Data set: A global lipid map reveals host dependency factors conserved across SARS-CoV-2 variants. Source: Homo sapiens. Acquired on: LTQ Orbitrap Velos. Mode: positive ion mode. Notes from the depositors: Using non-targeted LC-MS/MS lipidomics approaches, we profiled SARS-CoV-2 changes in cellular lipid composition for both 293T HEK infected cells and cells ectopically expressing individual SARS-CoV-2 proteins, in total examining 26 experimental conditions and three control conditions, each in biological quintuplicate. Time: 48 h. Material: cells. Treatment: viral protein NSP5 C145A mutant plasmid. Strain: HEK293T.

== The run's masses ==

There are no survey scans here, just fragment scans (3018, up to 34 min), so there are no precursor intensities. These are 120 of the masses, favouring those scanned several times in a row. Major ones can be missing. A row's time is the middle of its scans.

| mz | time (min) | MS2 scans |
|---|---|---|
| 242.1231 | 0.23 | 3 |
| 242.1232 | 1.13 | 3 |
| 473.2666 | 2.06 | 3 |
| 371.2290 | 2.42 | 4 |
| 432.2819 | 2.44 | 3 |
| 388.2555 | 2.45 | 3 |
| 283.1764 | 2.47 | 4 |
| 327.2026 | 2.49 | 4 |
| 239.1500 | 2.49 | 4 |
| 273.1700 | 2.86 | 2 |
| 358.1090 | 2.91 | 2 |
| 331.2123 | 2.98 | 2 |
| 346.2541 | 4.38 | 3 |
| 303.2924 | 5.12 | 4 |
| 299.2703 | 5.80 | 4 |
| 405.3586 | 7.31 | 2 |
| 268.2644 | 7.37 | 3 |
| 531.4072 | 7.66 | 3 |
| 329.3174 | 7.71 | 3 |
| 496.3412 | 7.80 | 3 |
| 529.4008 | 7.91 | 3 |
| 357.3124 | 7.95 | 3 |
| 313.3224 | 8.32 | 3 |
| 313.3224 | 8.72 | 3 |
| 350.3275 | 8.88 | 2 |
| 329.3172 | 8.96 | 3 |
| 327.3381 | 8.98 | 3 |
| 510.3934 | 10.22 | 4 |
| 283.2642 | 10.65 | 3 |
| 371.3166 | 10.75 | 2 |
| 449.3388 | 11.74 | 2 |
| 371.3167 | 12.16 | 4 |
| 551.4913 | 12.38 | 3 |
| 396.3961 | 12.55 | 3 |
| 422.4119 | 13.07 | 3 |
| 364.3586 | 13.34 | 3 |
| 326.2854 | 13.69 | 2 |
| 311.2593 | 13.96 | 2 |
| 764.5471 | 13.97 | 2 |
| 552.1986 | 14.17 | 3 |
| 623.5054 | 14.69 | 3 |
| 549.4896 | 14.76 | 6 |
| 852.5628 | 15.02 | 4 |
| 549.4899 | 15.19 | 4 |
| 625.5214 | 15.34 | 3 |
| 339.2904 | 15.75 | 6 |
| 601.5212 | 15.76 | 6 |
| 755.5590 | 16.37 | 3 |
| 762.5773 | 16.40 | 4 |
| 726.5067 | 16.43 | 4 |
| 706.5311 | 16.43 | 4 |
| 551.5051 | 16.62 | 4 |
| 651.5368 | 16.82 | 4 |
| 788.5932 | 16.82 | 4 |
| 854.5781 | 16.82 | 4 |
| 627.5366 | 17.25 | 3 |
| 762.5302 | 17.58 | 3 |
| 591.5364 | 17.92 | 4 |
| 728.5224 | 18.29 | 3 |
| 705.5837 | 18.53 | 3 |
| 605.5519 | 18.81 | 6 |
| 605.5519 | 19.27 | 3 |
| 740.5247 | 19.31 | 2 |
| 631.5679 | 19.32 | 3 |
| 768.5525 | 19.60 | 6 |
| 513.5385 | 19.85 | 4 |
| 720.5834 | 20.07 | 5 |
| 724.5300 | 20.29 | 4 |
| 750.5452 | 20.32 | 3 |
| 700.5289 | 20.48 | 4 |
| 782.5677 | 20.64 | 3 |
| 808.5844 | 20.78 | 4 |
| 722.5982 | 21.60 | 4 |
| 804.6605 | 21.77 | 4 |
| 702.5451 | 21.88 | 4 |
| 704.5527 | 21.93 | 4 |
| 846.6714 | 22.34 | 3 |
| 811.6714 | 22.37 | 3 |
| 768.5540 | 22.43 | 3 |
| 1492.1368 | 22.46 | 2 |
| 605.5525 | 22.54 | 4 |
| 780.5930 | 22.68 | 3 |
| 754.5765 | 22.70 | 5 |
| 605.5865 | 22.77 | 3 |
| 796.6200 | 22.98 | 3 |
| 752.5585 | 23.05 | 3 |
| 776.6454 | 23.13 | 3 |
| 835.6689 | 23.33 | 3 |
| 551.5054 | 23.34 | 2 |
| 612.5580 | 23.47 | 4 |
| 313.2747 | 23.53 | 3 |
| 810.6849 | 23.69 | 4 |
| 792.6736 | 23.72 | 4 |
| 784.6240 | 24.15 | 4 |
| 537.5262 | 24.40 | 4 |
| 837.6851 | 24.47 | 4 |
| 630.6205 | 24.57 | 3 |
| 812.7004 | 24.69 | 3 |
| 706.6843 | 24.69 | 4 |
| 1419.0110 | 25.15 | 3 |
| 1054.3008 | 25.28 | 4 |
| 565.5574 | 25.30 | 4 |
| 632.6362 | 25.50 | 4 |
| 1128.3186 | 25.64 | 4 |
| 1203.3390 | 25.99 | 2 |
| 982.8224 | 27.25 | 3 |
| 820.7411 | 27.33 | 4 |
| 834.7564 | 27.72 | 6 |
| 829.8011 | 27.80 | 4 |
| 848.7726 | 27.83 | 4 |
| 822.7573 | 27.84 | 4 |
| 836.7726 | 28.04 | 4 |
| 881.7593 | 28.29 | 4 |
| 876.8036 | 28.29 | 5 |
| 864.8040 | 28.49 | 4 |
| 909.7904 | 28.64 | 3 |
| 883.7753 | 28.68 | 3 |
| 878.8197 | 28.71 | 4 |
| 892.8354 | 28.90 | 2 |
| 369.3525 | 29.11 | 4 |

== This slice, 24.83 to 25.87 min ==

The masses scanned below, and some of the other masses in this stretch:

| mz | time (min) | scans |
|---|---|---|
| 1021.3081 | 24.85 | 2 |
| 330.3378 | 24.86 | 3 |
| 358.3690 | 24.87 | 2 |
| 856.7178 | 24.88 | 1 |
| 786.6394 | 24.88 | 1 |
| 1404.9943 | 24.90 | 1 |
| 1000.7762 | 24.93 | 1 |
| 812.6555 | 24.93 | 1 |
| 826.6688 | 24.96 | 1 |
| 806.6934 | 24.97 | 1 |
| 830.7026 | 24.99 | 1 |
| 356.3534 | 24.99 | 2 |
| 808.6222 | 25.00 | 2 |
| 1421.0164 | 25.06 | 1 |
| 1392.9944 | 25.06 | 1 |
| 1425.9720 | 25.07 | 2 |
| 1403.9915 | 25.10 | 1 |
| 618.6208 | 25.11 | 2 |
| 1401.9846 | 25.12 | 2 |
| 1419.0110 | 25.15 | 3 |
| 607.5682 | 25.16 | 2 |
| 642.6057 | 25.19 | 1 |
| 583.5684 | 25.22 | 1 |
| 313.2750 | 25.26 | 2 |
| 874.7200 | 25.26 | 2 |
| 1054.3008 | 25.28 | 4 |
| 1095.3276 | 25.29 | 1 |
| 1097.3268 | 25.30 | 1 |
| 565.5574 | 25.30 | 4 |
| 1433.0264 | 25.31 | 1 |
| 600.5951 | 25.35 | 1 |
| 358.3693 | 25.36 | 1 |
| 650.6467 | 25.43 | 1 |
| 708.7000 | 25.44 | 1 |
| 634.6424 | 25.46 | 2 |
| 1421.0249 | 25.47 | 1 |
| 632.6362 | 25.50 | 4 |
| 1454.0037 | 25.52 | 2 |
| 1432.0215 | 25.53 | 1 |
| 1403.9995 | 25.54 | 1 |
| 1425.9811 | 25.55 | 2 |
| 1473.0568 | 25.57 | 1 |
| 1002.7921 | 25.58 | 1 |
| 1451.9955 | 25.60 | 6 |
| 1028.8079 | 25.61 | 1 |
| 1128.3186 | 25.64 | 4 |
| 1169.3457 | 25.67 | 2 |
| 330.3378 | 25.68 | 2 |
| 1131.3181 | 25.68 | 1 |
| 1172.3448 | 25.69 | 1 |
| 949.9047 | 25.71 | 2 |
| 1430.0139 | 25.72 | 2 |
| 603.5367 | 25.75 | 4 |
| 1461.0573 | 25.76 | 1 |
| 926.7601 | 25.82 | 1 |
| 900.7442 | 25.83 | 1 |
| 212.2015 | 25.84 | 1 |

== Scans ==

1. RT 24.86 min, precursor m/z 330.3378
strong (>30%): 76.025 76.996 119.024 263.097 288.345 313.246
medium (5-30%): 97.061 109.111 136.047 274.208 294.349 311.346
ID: Best ion formula, uncertain: C20H44NO2+. Some main peaks are unassigned, so the spectrum may be mixed.

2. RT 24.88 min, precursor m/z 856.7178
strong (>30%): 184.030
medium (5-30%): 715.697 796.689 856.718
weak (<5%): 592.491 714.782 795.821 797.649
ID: Best ion formula, uncertain: C50H99NO7P+. A better scan would help confirm this.
Annotated peaks: 184.030 = C8H9O3P+• | 715.697 = C48H91O3+ | 856.718 = precursor

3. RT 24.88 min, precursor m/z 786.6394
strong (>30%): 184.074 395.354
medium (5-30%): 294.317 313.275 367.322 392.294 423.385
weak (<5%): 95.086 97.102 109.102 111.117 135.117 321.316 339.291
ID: A weak lead: PE O-40:2, C45H88NO7P, [M+H]+.
Annotated peaks: 95.086 = C7H11+ | 97.102 = C7H13+ | 184.074 = C5H15NO4P+ | 294.317 = C20H40N+ | 313.275 = C19H37O3+ | 321.316 = C22H41O+ | 367.322 = C23H43O3+ | 392.294 = C20H43NO4P+ | 395.354 = C25H47O3+ | 423.385 = C27H51O3+

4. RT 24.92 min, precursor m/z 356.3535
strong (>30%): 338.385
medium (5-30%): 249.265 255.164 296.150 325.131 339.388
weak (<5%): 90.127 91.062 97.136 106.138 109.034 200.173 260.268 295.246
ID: The ion is C22H46NO2+. A better scan would help confirm this. Some main peaks are unassigned, so the spectrum may be mixed.

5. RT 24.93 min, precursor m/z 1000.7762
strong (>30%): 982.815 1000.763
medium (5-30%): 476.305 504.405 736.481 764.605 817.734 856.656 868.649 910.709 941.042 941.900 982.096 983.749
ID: Best ion formula, uncertain: C60H107NO8P+. A better scan would help confirm this.

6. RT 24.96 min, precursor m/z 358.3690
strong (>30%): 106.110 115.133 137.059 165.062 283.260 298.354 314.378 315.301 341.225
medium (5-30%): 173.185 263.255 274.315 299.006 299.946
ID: Best ion formula, uncertain: C22H48NO2+. Some main peaks are unassigned, so the spectrum may be mixed.

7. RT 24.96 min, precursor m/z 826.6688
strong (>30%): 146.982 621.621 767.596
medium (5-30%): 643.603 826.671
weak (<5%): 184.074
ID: C46H94NNaO7P+; most likely C46H94NO7P as [M+Na]+. No structure assigned. Likely class: Glycerophospholipids.
Annotated peaks: 146.982 = C2H5NaO4P+ | 621.621 = C41H81O3+ | 643.603 = C41H80NaO3+ | 767.596 = C43H85NaO7P+ | 826.671 = precursor

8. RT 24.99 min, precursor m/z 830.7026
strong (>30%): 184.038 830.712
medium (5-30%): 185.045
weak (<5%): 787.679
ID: C48H97NO7P+; most likely C48H96NO7P as [M+H]+. No structure assigned. A better scan would help confirm this.
Annotated peaks: 184.038 = C4H11NO5P+ | 830.712 = precursor

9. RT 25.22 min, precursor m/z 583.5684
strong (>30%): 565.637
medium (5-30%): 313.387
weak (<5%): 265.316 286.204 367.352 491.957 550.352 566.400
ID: Best ion formula, uncertain: C37H75O4+. A better scan would help confirm this. Some main peaks are unassigned, so the spectrum may be mixed.

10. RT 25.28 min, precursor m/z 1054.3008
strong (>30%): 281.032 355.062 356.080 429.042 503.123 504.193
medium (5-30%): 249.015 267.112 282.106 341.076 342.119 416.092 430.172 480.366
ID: Reads as siloxane background ion. A better scan would help confirm this.

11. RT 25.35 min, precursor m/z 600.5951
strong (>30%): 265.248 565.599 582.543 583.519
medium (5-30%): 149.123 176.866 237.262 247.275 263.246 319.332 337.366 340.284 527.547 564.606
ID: Best ion formula, uncertain: C37H78NO4+. A better scan would help confirm this. Some main peaks are unassigned, so the spectrum may be mixed.

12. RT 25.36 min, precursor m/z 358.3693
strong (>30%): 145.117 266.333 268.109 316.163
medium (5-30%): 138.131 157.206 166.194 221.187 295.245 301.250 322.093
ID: Best ion formula, uncertain: C22H48NO2+.

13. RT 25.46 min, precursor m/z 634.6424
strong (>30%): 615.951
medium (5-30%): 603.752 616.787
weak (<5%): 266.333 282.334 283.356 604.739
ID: Best ion formula, uncertain: C42H82NO2+. What was isolated is the M+2 isotope of that ion.

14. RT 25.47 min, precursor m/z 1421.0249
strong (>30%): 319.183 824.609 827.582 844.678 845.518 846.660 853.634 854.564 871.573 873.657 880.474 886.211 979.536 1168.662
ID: Best ion formula, uncertain: C77H148NO17P2+. Some main peaks are unassigned, so the spectrum may be mixed.

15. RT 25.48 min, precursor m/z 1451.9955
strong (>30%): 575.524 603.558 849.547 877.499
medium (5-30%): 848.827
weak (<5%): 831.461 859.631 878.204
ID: Best ion formula, uncertain: C79H146NaO17P2+. A better scan would help confirm this. Some main peaks are unassigned, so the spectrum may be mixed.

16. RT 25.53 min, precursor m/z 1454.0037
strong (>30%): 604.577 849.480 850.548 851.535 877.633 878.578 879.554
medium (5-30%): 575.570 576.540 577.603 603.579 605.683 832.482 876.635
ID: Best ion formula, uncertain: C79H146NaO17P2+. What was isolated is the M+2 isotope of that ion.

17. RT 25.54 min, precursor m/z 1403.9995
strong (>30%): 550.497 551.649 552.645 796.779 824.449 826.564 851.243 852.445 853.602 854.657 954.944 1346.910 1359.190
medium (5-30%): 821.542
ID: Best ion formula, uncertain: C77H145O17P2+. This ion alone may not settle the call. Some main peaks are unassigned, so the spectrum may be mixed.

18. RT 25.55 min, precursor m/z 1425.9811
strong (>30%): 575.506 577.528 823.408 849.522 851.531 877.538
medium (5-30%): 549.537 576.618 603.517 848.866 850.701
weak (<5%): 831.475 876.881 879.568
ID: Best ion formula, uncertain: C77H144NaO17P2+. A better scan would help confirm this. Some main peaks are unassigned, so the spectrum may be mixed.

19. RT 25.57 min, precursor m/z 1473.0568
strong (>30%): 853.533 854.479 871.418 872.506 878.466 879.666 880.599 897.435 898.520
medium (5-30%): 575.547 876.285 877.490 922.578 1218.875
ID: Best ion formula, uncertain: C81H152NO17P2+. Some main peaks are unassigned, so the spectrum may be mixed.

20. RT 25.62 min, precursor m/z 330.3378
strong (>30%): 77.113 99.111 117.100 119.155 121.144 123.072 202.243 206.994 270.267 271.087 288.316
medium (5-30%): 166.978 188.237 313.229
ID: Best ion formula, uncertain: C20H44NO2+. Some main peaks are unassigned, so the spectrum may be mixed.

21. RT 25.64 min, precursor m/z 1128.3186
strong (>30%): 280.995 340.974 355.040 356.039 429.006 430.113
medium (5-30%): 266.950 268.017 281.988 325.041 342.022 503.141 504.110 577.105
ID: Reads as siloxane background ion. A better scan would help confirm this.

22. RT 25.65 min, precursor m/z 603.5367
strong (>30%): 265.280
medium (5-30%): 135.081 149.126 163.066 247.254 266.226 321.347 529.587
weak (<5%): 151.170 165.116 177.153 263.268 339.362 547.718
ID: Best ion formula, uncertain: C39H71O4+. A better scan would help confirm this. Some main peaks are unassigned, so the spectrum may be mixed.

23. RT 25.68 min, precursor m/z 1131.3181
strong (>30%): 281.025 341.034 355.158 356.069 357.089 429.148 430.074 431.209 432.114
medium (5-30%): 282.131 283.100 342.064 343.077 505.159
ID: Reads as siloxane background ion. A better scan would help confirm this.

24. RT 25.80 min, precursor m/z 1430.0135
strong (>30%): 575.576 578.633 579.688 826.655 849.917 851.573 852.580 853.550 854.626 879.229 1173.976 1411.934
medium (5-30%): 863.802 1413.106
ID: Best ion formula, uncertain: C79H147O17P2+. This ion alone may not settle the call. Some main peaks are unassigned, so the spectrum may be mixed.

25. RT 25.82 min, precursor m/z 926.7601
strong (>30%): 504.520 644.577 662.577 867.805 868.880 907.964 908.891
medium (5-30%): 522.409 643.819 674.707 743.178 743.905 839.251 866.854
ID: Best ion formula, uncertain: C54H105NO8P+. This ion alone may not settle the call.

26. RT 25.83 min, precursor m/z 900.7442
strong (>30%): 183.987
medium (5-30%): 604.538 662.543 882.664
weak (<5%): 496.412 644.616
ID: Best ion formula, uncertain: C52H103NO8P+. A better scan would help confirm this.

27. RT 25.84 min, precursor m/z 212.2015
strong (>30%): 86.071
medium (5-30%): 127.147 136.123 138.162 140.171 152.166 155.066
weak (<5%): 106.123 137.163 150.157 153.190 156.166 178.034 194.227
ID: The ion is C13H26NO+. A better scan would help confirm this. Some main peaks are unassigned, so the spectrum may be mixed.

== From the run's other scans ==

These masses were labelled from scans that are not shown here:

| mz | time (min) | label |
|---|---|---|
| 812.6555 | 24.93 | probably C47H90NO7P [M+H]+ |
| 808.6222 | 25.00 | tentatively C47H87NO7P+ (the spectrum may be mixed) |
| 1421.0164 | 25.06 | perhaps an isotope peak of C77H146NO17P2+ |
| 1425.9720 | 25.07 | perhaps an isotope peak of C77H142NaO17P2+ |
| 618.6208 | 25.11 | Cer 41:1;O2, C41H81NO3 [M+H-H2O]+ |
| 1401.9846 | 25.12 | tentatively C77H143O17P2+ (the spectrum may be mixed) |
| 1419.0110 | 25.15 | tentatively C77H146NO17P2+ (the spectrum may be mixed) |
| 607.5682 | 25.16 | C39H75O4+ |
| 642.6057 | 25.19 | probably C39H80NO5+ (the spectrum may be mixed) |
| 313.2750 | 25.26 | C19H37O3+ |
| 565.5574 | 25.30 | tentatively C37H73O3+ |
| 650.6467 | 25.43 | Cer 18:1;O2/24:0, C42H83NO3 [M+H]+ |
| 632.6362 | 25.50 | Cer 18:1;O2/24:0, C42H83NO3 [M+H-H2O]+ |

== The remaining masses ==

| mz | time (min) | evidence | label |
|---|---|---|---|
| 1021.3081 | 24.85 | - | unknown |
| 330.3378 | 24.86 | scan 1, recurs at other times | tentatively C20H44NO2+ (the spectrum may be mixed) (perhaps background, or a peak's tail) |
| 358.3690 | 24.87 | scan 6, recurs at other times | tentatively C22H48NO2+ (the spectrum may be mixed) (perhaps background, or a peak's tail) |
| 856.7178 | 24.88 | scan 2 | tentatively C50H99NO7P+ |
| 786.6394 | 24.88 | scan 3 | tentatively PE O-40:2, C45H88NO7P [M+H]+ |
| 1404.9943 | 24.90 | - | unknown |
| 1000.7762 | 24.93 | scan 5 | tentatively C60H107NO8P+ |
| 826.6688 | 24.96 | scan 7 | probably C46H94NO7P [M+Na]+ |
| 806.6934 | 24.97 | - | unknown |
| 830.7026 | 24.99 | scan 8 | probably C48H96NO7P [M+H]+ |
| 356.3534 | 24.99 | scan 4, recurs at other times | probably C22H46NO2+ (the spectrum may be mixed) (perhaps background, or a peak's tail) |
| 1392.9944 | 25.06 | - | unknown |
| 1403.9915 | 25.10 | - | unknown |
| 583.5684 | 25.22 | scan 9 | tentatively C37H75O4+ (the spectrum may be mixed) |
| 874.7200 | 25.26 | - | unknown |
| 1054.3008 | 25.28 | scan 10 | probably a siloxane background ion |
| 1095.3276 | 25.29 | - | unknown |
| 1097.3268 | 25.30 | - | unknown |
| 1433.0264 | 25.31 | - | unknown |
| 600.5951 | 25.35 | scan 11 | tentatively C37H78NO4+ (the spectrum may be mixed) |
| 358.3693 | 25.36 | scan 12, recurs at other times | tentatively C22H48NO2+ (perhaps background, or a peak's tail) |
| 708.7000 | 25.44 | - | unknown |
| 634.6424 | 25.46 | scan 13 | perhaps an isotope peak of C42H82NO2+ |
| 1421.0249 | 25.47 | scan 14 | tentatively C77H148NO17P2+ (the spectrum may be mixed) |
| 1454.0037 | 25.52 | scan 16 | perhaps an isotope peak of C79H146NaO17P2+ |
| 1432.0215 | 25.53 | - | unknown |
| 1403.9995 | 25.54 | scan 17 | tentatively C77H145O17P2+ (the spectrum may be mixed) |
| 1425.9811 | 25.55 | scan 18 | tentatively C77H144NaO17P2+ (the spectrum may be mixed) |
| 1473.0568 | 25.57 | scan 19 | tentatively C81H152NO17P2+ (the spectrum may be mixed) |
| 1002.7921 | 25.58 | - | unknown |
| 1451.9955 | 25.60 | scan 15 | tentatively C79H146NaO17P2+ (the spectrum may be mixed) |
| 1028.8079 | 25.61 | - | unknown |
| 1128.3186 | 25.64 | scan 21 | probably a siloxane background ion |
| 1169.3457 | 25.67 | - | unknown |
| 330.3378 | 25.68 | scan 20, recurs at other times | tentatively C20H44NO2+ (the spectrum may be mixed) (perhaps background, or a peak's tail) |
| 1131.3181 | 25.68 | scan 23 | probably a siloxane background ion |
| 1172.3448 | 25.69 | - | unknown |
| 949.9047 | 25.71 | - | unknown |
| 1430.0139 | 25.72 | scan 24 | tentatively C79H147O17P2+ (the spectrum may be mixed) |
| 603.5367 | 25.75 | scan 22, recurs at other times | tentatively C39H71O4+ (the spectrum may be mixed) (perhaps background, or a peak's tail) |
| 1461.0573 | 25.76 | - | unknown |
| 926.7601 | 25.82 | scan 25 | tentatively C54H105NO8P+ |
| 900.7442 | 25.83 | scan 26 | tentatively C52H103NO8P+ |
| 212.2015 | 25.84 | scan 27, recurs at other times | probably C13H26NO+ (the spectrum may be mixed) (perhaps background, or a peak's tail) |